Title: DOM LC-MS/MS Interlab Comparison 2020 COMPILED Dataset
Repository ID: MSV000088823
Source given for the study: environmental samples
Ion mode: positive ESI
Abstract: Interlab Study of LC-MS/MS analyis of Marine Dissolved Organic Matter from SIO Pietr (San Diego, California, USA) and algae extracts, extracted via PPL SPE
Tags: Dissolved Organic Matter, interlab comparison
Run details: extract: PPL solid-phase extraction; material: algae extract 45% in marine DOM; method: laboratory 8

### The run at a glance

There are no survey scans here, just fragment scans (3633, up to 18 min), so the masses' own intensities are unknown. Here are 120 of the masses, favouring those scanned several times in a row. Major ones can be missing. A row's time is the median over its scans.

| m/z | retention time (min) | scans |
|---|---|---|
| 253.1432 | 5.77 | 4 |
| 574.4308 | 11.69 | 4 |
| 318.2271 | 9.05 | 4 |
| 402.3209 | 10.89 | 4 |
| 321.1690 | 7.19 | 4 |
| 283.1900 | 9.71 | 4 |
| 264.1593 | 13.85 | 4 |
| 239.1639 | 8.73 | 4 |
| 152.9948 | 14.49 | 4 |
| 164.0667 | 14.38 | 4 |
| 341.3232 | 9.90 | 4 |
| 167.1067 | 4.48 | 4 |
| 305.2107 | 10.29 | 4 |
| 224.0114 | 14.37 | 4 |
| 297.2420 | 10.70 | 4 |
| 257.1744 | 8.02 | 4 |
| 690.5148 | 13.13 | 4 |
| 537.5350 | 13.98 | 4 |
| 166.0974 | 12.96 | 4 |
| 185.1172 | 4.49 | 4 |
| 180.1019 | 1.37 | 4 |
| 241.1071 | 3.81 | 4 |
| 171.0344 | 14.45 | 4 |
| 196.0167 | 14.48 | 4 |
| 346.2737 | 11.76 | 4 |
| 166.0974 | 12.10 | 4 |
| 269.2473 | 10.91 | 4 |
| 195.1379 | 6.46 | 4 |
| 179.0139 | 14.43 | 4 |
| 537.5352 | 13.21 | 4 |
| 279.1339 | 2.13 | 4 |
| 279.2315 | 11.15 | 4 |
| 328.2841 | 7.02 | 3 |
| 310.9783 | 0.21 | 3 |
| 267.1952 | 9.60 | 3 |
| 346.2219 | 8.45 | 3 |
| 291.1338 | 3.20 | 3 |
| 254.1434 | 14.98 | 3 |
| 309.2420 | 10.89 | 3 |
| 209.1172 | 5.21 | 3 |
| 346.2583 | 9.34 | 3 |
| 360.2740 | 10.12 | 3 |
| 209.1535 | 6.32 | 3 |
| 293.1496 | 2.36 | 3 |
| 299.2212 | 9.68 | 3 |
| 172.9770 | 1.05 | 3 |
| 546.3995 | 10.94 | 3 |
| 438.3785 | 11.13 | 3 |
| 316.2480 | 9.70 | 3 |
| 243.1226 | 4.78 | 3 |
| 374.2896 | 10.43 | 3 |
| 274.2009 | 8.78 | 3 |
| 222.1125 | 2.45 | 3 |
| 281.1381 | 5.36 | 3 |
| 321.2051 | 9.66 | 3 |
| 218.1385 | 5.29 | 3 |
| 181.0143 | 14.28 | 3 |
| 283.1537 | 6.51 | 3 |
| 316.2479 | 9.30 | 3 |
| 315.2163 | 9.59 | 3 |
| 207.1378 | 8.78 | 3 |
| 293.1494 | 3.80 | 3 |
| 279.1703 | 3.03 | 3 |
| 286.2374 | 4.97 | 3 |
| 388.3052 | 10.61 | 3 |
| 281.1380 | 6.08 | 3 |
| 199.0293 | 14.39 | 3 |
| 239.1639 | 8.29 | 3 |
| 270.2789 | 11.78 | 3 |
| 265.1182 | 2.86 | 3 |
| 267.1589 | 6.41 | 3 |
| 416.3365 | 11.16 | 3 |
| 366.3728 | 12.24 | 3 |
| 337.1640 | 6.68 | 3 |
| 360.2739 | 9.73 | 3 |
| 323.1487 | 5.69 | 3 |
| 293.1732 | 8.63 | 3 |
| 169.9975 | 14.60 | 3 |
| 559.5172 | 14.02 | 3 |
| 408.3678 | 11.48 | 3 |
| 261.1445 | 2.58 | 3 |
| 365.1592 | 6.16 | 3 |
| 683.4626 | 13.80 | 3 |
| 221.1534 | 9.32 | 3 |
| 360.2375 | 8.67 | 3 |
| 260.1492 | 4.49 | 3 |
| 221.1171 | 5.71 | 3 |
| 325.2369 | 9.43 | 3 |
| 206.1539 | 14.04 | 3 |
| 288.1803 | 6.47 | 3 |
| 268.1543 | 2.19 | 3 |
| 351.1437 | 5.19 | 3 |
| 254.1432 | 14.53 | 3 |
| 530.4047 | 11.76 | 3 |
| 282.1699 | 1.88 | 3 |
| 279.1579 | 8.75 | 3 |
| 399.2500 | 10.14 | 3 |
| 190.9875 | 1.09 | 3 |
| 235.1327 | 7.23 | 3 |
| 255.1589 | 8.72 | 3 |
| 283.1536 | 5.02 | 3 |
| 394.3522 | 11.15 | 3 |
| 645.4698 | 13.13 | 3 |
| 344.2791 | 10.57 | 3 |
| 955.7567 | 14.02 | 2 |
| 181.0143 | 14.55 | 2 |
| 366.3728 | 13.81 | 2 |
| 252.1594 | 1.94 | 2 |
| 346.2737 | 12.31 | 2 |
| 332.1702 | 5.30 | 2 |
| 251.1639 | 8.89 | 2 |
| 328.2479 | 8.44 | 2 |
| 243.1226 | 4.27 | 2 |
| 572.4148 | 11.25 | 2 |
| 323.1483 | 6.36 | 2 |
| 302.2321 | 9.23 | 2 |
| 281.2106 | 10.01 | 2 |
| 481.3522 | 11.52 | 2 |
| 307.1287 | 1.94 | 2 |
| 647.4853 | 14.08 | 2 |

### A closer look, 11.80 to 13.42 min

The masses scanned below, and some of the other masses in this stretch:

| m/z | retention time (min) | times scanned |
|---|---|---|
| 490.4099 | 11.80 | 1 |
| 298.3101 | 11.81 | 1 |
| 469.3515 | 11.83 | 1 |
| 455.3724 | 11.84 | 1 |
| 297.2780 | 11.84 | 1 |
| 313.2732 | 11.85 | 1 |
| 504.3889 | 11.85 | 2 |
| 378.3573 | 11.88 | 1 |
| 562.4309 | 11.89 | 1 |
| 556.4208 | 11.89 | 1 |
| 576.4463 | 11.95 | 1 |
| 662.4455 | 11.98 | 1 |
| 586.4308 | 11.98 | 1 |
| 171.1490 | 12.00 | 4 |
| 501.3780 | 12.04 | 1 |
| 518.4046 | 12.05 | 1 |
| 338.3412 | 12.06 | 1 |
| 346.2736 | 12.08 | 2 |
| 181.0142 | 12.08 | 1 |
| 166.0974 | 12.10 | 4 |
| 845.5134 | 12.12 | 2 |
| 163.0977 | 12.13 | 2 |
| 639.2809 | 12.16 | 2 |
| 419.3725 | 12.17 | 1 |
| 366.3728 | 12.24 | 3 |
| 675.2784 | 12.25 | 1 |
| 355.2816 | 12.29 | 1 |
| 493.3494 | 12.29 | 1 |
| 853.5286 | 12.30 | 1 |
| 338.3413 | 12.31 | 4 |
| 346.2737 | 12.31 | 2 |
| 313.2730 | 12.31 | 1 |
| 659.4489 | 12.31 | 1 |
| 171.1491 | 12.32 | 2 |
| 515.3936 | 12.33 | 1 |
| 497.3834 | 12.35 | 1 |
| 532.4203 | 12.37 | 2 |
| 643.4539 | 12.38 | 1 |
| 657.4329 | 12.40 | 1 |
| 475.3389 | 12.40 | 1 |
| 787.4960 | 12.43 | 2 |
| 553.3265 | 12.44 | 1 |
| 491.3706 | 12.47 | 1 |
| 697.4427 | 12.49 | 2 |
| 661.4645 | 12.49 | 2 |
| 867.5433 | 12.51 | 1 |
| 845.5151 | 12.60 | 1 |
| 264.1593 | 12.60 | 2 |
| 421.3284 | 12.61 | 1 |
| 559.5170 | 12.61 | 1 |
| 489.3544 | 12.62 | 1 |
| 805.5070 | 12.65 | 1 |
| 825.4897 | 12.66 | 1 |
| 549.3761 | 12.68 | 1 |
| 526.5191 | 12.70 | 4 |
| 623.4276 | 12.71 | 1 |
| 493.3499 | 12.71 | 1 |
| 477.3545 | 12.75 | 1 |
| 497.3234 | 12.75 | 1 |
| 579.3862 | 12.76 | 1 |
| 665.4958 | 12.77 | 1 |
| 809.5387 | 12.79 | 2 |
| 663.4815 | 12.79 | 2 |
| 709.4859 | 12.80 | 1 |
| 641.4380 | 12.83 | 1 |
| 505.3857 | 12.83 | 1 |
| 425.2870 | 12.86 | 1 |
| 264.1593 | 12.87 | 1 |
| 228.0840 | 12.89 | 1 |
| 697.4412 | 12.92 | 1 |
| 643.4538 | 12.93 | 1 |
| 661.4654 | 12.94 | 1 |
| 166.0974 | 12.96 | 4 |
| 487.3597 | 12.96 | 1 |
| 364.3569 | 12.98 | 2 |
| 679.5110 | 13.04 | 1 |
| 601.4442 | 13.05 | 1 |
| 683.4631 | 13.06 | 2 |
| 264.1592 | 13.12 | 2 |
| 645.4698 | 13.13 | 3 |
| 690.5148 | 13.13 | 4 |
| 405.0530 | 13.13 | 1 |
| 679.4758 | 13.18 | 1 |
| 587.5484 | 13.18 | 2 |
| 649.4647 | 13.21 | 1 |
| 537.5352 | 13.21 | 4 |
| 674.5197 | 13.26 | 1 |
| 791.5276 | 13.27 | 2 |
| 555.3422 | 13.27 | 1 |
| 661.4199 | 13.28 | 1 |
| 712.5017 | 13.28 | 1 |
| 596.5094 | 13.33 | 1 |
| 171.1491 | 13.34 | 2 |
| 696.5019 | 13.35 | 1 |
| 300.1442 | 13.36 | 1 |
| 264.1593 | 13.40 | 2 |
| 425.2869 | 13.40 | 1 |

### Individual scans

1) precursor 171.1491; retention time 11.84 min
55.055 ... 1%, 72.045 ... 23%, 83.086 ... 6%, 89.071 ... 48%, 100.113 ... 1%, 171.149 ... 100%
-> Ion C9H19N2O+, likely [M+H]+ of C9H18N2O; structure open. (p = 0.90).
Candidates for C9H18N2O [M+H]+, with the chance of each: 3-Cyclohexyl-1,1-dimethylurea, CN(C)C(=O)NC1CCCCC1 (0.28); none of these (0.72)
Peaks: 72.045 C3H6NO+ (loss of C6H13N); 83.086 C6H11+ (loss of C3H8N2O); 89.071 C3H9N2O+ (loss of C6H10); 171.149 C9H19N2O+ precursor

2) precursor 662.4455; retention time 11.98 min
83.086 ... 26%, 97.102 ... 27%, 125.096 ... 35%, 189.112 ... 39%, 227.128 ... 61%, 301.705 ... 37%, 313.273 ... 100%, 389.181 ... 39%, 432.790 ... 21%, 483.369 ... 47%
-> By mass alone: 97.102 C7H13+, 83.086 C6H11+. No confident formula. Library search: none.

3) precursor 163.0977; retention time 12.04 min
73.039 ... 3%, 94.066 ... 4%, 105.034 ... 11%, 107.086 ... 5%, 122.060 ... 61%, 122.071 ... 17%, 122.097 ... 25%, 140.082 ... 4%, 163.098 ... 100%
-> The ion is C8H11N4+. This scan alone may not settle the call.

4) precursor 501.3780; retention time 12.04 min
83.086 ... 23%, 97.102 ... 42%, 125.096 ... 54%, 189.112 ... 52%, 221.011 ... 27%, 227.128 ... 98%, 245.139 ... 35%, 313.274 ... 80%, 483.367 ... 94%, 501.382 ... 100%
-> Tentative composition C28H53O7+.
Peaks: 83.086 C6H11+; 97.102 C7H13+; 125.096 C8H13O+; 189.112 C9H17O4+; 227.128 C12H19O4+; 245.139 C12H21O5+; 313.274 C19H37O3+; 483.367 C28H51O6+ (loss of H2O); 501.382 C28H53O7+ precursor

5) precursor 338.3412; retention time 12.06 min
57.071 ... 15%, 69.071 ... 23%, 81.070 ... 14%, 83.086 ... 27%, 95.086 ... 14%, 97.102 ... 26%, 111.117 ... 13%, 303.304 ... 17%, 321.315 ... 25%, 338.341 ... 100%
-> Ion C22H44NO+, likely [M+H]+ of C22H43NO; structure open. (p = 0.95). Likely class: Fatty Acyls.
Peaks: 57.071 C4H9+; 69.071 C5H9+; 81.070 C6H9+; 83.086 C6H11+; 95.086 C7H11+; 97.102 C7H13+; 111.117 C8H15+; 303.304 C22H39+ (loss of H2O + NH3); 321.315 C22H41O+ (loss of NH3); 338.341 C22H44NO+ precursor

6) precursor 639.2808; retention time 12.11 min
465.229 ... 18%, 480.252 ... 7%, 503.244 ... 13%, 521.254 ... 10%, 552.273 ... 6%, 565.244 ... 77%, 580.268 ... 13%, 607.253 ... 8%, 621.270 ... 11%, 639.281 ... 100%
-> Tentative composition C36H39N4O7+. (p = 0.61).
Peaks: 565.244 C33H33N4O5+ (loss of C3H6O2); 580.268 C34H36N4O5+•; 621.270 C36H37N4O6+ (loss of H2O); 639.281 C36H39N4O7+ precursor

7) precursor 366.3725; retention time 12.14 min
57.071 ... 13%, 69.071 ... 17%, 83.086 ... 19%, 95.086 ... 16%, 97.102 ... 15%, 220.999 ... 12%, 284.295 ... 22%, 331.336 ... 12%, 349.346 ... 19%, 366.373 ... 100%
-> Ion C24H48NO+, likely [M+H]+ of C24H47NO; structure open. (p = 0.92). Likely class: Fatty Acyls.
Peaks: 57.071 C4H9+; 69.071 C5H9+; 83.086 C6H11+; 95.086 C7H11+; 97.102 C7H13+; 284.295 C18H38NO+ (loss of C6H10); 331.336 C24H43+ (loss of H2O + NH3); 349.346 C24H45O+ (loss of NH3); 366.373 C24H48NO+ precursor

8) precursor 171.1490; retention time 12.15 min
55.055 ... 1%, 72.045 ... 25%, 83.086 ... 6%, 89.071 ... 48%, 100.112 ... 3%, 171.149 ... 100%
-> Ion C9H19N2O+, likely [M+H]+ of C9H18N2O; structure open. (p = 0.90).
Candidates for C9H18N2O [M+H]+, with the chance of each: 3-Cyclohexyl-1,1-dimethylurea, CN(C)C(=O)NC1CCCCC1 (0.28); none of these (0.72)
Peaks: 72.045 C3H6NO+ (loss of C6H13N); 83.086 C6H11+ (loss of C3H8N2O); 89.071 C3H9N2O+ (loss of C6H10); 100.112 C6H14N+ (loss of C3H5NO); 171.149 C9H19N2O+ precursor

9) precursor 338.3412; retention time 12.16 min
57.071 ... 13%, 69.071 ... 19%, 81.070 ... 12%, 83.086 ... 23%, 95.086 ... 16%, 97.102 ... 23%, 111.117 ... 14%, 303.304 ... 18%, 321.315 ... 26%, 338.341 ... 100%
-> Ion C22H44NO+, likely [M+H]+ of C22H43NO; structure open. (p = 0.95). Likely class: Fatty Acyls.
Peaks: 57.071 C4H9+; 69.071 C5H9+; 81.070 C6H9+; 83.086 C6H11+; 95.086 C7H11+; 97.102 C7H13+; 111.117 C8H15+; 303.304 C22H39+ (loss of H2O + NH3); 321.315 C22H41O+ (loss of NH3); 338.341 C22H44NO+ precursor

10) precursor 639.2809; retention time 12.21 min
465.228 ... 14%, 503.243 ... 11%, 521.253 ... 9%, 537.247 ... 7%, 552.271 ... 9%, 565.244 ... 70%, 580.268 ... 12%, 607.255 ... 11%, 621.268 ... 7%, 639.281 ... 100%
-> Tentative composition C36H39N4O7+. (p = 0.61).
Peaks: 565.244 C33H33N4O5+ (loss of C3H6O2); 580.268 C34H36N4O5+•; 607.255 C35H35N4O6+ (loss of CH4O); 639.281 C36H39N4O7+ precursor

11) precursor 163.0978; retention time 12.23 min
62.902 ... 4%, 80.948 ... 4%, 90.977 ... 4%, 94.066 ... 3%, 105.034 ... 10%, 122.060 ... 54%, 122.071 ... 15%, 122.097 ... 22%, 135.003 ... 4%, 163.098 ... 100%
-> The ion is C8H11N4+. This scan alone may not settle the call.

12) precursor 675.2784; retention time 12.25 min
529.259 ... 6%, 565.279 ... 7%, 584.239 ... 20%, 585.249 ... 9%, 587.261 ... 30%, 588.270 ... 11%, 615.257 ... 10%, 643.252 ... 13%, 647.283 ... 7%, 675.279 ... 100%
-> Ion C37H40N4NaO7+, likely [M+Na]+ of C37H40N4O7; structure open. (p = 0.90). Likely class: Tetrapyrroles and derivatives.
Candidates for C37H40N4O7 [M+Na]+, with the chance of each: C=Cc1c(C)c2cc3nc(c4c5nc(cc6[nH]c(cc1[nH]2)c(C)c6CC)C(C)=C5C(=O)OC4(OC)C(=O)OC)C(CCC(=O)OC)C3C (0.08); C=Cc1c(C)c2cc3nc(c(C(=O)C(=O)OC)c4nc(cc5[nH]c(cc1[nH]2)c(C)c5CC)C(C)=C4C(=O)OC)C(CCC(=O)OC)C3C (in silico) (0.04); none of these (0.88)
Peaks: 615.257 C35H36N4NaO5+ (loss of C2H4O2); 643.252 C36H36N4NaO6+ (loss of CH4O); 647.283 C36H40N4NaO6+ (loss of CO); 675.279 C37H40N4NaO7+ precursor

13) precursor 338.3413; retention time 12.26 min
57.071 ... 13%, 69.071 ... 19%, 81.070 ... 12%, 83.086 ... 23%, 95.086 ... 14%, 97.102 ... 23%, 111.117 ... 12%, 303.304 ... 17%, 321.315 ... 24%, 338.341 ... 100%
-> Ion C22H44NO+, likely [M+H]+ of C22H43NO; structure open. (p = 0.95). Likely class: Fatty Acyls.
Peaks: 57.071 C4H9+; 69.071 C5H9+; 81.070 C6H9+; 83.086 C6H11+; 95.086 C7H11+; 97.102 C7H13+; 111.117 C8H15+; 303.304 C22H39+ (loss of H2O + NH3); 321.315 C22H41O+ (loss of NH3); 338.341 C22H44NO+ precursor

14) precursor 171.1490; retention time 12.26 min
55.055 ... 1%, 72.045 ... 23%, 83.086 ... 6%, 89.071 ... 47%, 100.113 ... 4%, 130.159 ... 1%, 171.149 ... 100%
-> Ion C9H19N2O+, likely [M+H]+ of C9H18N2O; structure open. (p = 0.90).
Candidates for C9H18N2O [M+H]+, with the chance of each: 3-Cyclohexyl-1,1-dimethylurea, CN(C)C(=O)NC1CCCCC1 (0.28); none of these (0.72)
Peaks: 72.045 C3H6NO+ (loss of C6H13N); 83.086 C6H11+ (loss of C3H8N2O); 89.071 C3H9N2O+ (loss of C6H10); 100.113 C6H14N+ (loss of C3H5NO); 171.149 C9H19N2O+ precursor

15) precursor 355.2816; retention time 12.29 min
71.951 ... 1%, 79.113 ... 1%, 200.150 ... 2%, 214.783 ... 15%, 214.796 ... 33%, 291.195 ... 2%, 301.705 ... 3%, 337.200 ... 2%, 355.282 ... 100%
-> Tentative composition C19H40NaO4+. This ion alone may not settle the call.

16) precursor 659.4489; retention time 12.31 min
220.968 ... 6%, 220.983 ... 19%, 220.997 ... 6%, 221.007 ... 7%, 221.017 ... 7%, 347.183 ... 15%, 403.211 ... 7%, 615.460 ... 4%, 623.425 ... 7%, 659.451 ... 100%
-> Precursor loses CO2 to 615.460. No confident formula. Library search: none.

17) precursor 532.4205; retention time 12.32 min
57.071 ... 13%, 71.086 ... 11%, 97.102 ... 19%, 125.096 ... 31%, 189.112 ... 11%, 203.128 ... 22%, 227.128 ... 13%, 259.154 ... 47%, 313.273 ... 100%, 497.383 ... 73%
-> Ion C29H58NO7+, likely [M+NH4]+ of C29H54O7; structure open. (p = 1.00). Likely class: Glycerolipids.
Candidates for C29H54O7 [M+NH4]+, with the chance of each: CCCCCCCCCCCCCCCC(=O)OCC(CO)OC(=O)CCCCCCCC(=O)OC (in silico) (0.05); CCCCCCCCCCCCCCCC(=O)OC(CO)COC(=O)CCCCCCCC(=O)OC (in silico) (0.05); none of these (0.90)
Peaks: 57.071 C4H9+; 71.086 C5H11+; 97.102 C7H13+; 125.096 C8H13O+; 189.112 C9H17O4+; 203.128 C10H19O4+; 227.128 C12H19O4+; 259.154 C13H23O5+; 313.273 C19H37O3+; 497.383 C29H53O6+ (loss of H2O + NH3)

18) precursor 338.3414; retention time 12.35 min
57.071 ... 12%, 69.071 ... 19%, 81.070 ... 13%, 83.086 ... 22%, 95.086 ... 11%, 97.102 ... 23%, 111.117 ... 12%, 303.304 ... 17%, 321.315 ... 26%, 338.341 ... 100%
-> Ion C22H44NO+, likely [M+H]+ of C22H43NO; structure open. (p = 0.95). Likely class: Fatty Acyls.
Peaks: 57.071 C4H9+; 69.071 C5H9+; 81.070 C6H9+; 83.086 C6H11+; 95.086 C7H11+; 97.102 C7H13+; 111.117 C8H15+; 303.304 C22H39+ (loss of H2O + NH3); 321.315 C22H41O+ (loss of NH3); 338.341 C22H44NO+ precursor

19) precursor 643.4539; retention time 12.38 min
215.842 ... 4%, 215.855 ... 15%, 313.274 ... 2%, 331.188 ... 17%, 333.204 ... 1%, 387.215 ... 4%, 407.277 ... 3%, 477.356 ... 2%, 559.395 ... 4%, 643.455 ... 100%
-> Tentative composition C37H64NaO7+. This ion alone may not settle the call. (p = 0.78).
Peaks: 313.274 C19H37O3+; 331.188 C18H28NaO4+; 333.204 C18H30NaO4+; 387.215 C21H32NaO5+; 407.277 C22H40NaO5+; 477.356 C27H50NaO5+; 643.455 C37H64NaO7+ precursor

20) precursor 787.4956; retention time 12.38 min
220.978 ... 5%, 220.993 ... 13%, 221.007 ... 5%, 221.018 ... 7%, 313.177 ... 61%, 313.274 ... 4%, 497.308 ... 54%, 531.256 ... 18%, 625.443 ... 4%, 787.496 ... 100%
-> Ion C43H72NaO11+, likely [M+Na]+ of C43H72O11; structure open. (p = 0.81).
Peaks: 220.993 C6H5O9+; 221.007 C8H6NaO6+; 313.177 C18H26NaO3+; 313.274 C19H37O3+; 497.308 C25H46NaO8+; 531.256 C27H40NaO9+; 625.443 C37H62NaO6+; 787.496 C43H72NaO11+ precursor

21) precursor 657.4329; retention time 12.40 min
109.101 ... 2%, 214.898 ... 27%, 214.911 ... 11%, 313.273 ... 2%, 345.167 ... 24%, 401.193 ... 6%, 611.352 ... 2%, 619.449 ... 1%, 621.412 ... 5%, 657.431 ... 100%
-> Precursor loses 2 H2O to 621.412. By mass alone: 109.101 C8H13+. No confident formula. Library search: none.

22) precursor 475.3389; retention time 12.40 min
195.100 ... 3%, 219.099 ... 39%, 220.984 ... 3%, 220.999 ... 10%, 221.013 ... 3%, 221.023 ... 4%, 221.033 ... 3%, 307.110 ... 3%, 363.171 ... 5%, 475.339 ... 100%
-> Tentative composition C27H48NaO5+. This scan alone may not settle the call. (p = 0.79).
Peaks: 195.100 C9H16NaO3+; 219.099 C11H16NaO3+; 475.339 C27H48NaO5+ precursor

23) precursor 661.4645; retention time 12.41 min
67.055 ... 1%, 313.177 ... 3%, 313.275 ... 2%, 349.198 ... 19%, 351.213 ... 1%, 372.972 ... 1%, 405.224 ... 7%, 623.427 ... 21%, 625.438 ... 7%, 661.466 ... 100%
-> Tentative composition C37H66NaO8+. (p = 0.80).
Peaks: 313.177 C18H26NaO3+; 313.275 C19H37O3+; 349.198 C18H30NaO5+; 351.213 C18H32NaO5+; 405.224 C21H34NaO6+; 661.466 C37H66NaO8+ precursor

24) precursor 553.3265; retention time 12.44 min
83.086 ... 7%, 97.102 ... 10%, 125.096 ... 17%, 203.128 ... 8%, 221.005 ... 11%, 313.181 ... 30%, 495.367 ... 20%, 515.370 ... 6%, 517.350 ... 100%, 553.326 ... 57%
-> Precursor loses HCl to 517.350. By mass alone: 125.096 C8H13O+, 97.102 C7H13+, 83.086 C6H11+. No confident formula. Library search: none.

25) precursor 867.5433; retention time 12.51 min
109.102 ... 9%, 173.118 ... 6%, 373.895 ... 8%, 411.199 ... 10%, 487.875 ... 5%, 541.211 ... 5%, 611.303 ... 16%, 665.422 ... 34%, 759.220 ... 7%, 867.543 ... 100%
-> By mass alone: 173.118 C9H17O3+, 109.102 C8H13+. No confident formula. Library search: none.

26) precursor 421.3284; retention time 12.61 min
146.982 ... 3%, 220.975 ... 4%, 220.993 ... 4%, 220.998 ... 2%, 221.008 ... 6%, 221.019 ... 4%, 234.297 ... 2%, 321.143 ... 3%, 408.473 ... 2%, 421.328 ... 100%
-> Tentative composition C24H46NaO4+. This ion alone may not settle the call.

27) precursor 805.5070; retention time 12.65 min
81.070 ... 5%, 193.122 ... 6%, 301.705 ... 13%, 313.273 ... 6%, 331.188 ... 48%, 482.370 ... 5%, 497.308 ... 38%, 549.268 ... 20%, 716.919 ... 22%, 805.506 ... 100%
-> Ion C43H74NaO12+, likely [M+Na]+ of C43H74O12; structure open. (p = 0.89).
Peaks: 81.070 C6H9+; 193.122 C12H17O2+; 313.273 C19H37O3+; 331.188 C18H28NaO4+; 497.308 C25H46NaO8+; 549.268 C27H42NaO10+; 805.506 C43H74NaO12+ precursor

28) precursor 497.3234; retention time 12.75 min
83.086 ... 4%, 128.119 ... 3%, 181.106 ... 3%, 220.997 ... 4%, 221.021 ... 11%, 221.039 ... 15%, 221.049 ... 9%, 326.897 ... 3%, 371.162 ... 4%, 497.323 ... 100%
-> By mass alone: 128.119 C6H14N3+, 83.086 C6H11+. No confident formula. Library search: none.

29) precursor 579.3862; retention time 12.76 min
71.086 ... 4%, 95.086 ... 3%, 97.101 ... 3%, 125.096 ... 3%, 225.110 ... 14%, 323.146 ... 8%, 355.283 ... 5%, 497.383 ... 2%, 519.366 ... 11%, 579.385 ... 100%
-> Tentative composition C31H56NaO8+. (p = 0.85).
Peaks: 71.086 C5H11+; 95.086 C7H11+; 97.101 C7H13+; 125.096 C8H13O+; 225.110 C10H18NaO4+; 323.146 C15H24NaO6+; 355.283 C19H40NaO4+; 519.366 C29H52NaO6+ (loss of C2H4O2); 579.385 C31H56NaO8+ precursor

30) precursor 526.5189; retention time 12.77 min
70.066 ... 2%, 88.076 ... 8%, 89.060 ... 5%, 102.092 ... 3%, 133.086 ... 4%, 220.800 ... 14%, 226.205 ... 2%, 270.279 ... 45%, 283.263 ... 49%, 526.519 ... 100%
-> Tentative composition C33H68NO3+. (p = 0.77).
Peaks: 70.066 C4H8N+; 88.076 C4H10NO+; 102.092 C5H12NO+; 270.279 C17H36NO+; 283.263 C18H35O2+; 526.519 C33H68NO3+ precursor

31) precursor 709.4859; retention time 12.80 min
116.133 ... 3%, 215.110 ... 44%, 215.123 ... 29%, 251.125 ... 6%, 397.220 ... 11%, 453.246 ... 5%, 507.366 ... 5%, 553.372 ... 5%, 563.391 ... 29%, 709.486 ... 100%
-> Tentative composition C38H70NaO10+. This ion alone may not settle the call.

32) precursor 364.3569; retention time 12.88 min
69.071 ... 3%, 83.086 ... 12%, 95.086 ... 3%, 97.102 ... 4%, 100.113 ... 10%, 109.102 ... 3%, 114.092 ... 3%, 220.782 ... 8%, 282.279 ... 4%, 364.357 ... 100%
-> Ion C24H46NO+, likely [M+H]+ of C24H45NO; structure open. (p = 0.70).
Peaks: 69.071 C5H9+; 83.086 C6H11+; 95.086 C7H11+; 97.102 C7H13+; 100.113 C6H14N+; 109.102 C8H13+; 114.092 C6H12NO+; 282.279 C18H36NO+ (loss of C6H10); 364.357 C24H46NO+ precursor

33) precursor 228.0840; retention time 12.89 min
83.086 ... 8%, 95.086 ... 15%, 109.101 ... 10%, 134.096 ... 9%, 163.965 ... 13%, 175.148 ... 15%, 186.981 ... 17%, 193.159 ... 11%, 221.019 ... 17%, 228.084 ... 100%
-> No confident formula. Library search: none.

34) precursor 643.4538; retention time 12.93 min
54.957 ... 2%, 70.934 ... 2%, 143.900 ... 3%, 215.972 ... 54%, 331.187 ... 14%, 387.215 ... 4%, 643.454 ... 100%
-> Tentative composition C37H64NaO7+. This ion alone may not settle the call.

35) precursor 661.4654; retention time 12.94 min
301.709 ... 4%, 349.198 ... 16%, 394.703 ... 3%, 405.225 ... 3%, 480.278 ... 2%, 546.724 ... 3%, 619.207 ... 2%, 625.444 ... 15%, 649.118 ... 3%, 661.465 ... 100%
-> Tentative composition C37H66NaO8+. (p = 0.81).
Peaks: 349.198 C18H30NaO5+; 405.225 C21H34NaO6+; 661.465 C37H66NaO8+ precursor

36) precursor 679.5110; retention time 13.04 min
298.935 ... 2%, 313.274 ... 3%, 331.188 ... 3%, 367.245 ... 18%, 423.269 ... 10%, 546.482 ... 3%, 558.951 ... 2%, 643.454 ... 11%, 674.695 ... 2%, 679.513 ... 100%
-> Likely inorganic or metal-containing ion. This scan alone may not settle the call. (p = 0.76)

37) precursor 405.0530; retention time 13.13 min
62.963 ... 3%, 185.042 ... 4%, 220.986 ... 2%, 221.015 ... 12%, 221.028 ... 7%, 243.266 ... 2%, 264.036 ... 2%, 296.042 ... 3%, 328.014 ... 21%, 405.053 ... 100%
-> Likely inorganic or metal-containing ion. This scan alone may not settle the call. (p = 0.78)

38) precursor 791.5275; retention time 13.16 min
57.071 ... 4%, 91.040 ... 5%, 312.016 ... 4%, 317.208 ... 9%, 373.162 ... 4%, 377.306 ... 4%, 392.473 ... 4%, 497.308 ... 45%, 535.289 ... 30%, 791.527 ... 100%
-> By mass alone: 91.040 C3H7O3+, 57.071 C4H9+. No confident formula. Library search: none.

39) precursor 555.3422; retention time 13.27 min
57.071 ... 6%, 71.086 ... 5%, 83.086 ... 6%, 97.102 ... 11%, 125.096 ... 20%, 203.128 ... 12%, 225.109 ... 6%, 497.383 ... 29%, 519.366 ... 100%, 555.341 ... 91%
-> Precursor loses HCl to 519.366. By mass alone: 125.096 C8H13O+, 97.102 C7H13+, 83.086 C6H11+, 71.086 C5H11+, 57.071 C4H9+. No confident formula. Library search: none.

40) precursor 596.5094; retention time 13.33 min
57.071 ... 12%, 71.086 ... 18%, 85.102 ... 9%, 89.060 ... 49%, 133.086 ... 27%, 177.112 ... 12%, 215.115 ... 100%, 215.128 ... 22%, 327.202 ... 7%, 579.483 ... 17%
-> Tentative composition C32H70NO8+. (p = 0.79).
Peaks: 57.071 C4H9+; 71.086 C5H11+; 85.102 C6H13+; 215.128 C11H19O4+; 327.202 C14H31O8+; 579.483 C32H67O8+ (loss of NH3)

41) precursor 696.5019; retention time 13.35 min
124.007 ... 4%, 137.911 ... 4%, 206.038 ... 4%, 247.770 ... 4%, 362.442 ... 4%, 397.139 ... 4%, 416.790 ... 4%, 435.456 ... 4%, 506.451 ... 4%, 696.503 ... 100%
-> The ion is C37H71NNaO9+. This ion alone may not settle the call.

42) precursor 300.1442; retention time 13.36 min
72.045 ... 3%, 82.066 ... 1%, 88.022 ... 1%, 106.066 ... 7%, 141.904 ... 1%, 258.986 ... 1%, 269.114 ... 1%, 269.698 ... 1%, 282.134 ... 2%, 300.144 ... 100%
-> Tentative composition C14H22NO6+. (p = 0.51).
Peaks: 72.045 C3H6NO+; 82.066 C5H8N+; 106.066 C7H8N+; 282.134 C14H20NO5+ (loss of H2O); 300.144 C14H22NO6+ precursor

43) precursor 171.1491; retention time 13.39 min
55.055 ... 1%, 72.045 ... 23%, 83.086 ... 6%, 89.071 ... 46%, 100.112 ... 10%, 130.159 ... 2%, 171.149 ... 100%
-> Ion C9H19N2O+, likely [M+H]+ of C9H18N2O; structure open. (p = 0.92).
Peaks: 72.045 C3H6NO+ (loss of C6H13N); 83.086 C6H11+ (loss of C3H8N2O); 89.071 C3H9N2O+ (loss of C6H10); 100.112 C6H14N+ (loss of C3H5NO); 171.149 C9H19N2O+ precursor

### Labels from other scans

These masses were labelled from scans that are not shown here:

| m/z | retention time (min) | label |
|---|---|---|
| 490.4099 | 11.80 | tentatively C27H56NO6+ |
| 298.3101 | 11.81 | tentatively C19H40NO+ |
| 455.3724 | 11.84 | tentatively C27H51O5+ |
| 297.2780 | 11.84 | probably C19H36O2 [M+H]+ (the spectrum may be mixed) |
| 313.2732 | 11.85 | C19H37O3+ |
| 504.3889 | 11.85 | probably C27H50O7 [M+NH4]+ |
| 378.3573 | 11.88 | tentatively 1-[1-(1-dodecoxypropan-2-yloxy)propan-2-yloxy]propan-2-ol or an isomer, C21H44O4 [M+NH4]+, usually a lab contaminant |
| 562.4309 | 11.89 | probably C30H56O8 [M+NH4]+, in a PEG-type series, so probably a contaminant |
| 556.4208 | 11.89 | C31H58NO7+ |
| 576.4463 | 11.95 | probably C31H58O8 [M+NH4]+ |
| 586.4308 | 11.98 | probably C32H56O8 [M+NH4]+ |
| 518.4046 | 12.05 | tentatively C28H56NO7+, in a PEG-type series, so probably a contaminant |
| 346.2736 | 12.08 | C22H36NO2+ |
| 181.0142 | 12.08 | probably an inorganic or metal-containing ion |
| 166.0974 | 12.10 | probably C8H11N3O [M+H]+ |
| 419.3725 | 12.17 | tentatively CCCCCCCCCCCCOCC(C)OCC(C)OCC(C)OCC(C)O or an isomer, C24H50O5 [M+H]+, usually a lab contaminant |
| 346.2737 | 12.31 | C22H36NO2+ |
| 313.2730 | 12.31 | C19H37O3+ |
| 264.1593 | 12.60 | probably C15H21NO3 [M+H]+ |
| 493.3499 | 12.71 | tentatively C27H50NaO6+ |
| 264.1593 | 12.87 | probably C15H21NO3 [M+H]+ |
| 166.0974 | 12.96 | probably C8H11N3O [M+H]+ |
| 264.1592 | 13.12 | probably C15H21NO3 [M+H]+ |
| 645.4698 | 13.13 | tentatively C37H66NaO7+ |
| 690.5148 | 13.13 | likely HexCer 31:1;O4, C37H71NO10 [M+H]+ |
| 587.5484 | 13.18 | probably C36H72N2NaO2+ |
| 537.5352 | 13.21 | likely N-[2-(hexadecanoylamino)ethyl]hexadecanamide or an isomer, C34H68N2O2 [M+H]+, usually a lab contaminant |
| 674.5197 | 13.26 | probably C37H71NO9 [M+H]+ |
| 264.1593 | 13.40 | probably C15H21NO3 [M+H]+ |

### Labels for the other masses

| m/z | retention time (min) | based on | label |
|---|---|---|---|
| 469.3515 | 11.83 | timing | probably [M+H-H2O]+ of the molecule that gives 504.3889 (C27H50O7) |
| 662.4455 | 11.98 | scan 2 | unknown |
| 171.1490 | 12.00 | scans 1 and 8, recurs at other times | probably C9H18N2O [M+H]+ (perhaps background, or a peak's tail) |
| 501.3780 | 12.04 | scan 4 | tentatively C28H53O7+ |
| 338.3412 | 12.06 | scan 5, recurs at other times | probably C22H43NO [M+H]+ (perhaps background, or a peak's tail) |
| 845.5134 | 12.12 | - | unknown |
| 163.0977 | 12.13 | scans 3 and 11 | probably C8H11N4+ |
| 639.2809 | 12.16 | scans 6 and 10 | tentatively C36H39N4O7+ |
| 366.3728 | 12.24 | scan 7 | probably C24H47NO [M+H]+ |
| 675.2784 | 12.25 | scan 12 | probably C37H40N4O7 [M+Na]+ |
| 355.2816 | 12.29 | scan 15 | tentatively C19H40NaO4+ |
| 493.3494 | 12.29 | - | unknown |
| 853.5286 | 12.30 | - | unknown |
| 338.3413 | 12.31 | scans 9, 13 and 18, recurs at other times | probably C22H43NO [M+H]+ (perhaps background, or a peak's tail) |
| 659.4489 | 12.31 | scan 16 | unknown |
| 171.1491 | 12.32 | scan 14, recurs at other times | probably C9H18N2O [M+H]+ (perhaps background, or a peak's tail) |
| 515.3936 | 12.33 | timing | probably [M+H]+ of the molecule that gives 532.4203 (C29H54O7) |
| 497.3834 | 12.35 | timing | probably [M+H-H2O]+ of the molecule that gives 532.4203 (C29H54O7) |
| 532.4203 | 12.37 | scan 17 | probably C29H54O7 [M+NH4]+ |
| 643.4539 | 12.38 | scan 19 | tentatively C37H64NaO7+ |
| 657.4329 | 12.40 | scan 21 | unknown |
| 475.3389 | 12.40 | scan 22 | tentatively C27H48NaO5+ |
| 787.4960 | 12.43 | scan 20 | probably C43H72O11 [M+Na]+ |
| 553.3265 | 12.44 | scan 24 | unknown |
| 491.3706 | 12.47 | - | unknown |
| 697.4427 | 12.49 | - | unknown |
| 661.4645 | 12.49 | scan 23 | tentatively C37H66NaO8+ |
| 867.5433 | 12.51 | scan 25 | unknown |
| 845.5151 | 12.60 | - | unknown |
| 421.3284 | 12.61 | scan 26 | tentatively C24H46NaO4+ |
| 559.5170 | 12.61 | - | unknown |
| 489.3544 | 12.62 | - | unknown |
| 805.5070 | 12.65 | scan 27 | probably C43H74O12 [M+Na]+ |
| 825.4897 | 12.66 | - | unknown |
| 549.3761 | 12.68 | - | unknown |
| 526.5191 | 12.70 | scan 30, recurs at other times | tentatively C33H68NO3+ (perhaps background, or a peak's tail) |
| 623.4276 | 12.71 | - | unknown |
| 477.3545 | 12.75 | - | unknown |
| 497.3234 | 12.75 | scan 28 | unknown |
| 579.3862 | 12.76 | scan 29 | tentatively C31H56NaO8+ |
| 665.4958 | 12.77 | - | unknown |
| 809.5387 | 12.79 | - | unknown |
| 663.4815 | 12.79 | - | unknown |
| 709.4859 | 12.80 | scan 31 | tentatively C38H70NaO10+ |
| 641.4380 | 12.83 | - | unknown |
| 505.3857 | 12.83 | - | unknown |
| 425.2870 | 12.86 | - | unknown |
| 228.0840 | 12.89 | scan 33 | unknown |
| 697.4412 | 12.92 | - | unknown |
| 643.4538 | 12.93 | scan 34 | tentatively C37H64NaO7+ |
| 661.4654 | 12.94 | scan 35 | tentatively C37H66NaO8+ |
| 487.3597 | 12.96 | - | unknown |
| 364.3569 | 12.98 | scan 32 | probably C24H45NO [M+H]+ |
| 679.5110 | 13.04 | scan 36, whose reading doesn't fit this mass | unknown |
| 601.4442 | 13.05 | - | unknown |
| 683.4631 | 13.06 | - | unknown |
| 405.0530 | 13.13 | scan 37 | probably an inorganic or metal-containing ion |
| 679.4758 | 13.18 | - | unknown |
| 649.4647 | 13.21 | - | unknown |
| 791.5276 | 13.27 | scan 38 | unknown |
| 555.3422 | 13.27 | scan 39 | unknown |
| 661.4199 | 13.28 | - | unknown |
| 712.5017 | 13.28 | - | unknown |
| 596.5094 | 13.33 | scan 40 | tentatively C32H70NO8+ |
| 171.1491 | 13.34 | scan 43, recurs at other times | probably C9H18N2O [M+H]+ (perhaps background, or a peak's tail) |
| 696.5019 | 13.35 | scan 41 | probably C37H71NNaO9+ |
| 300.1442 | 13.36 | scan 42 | tentatively C14H22NO6+ |
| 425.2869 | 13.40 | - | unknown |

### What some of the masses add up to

- At 11.85 min, 2 masses probably come from one molecule, C27H50O7: 504.3889 [M+NH4]+ and 469.3515 [M+H-H2O]+.
- At 12.37 min, 3 masses probably come from one molecule, C29H54O7: 532.4203 [M+NH4]+, 515.3936 [M+H]+ and 497.3834 [M+H-H2O]+.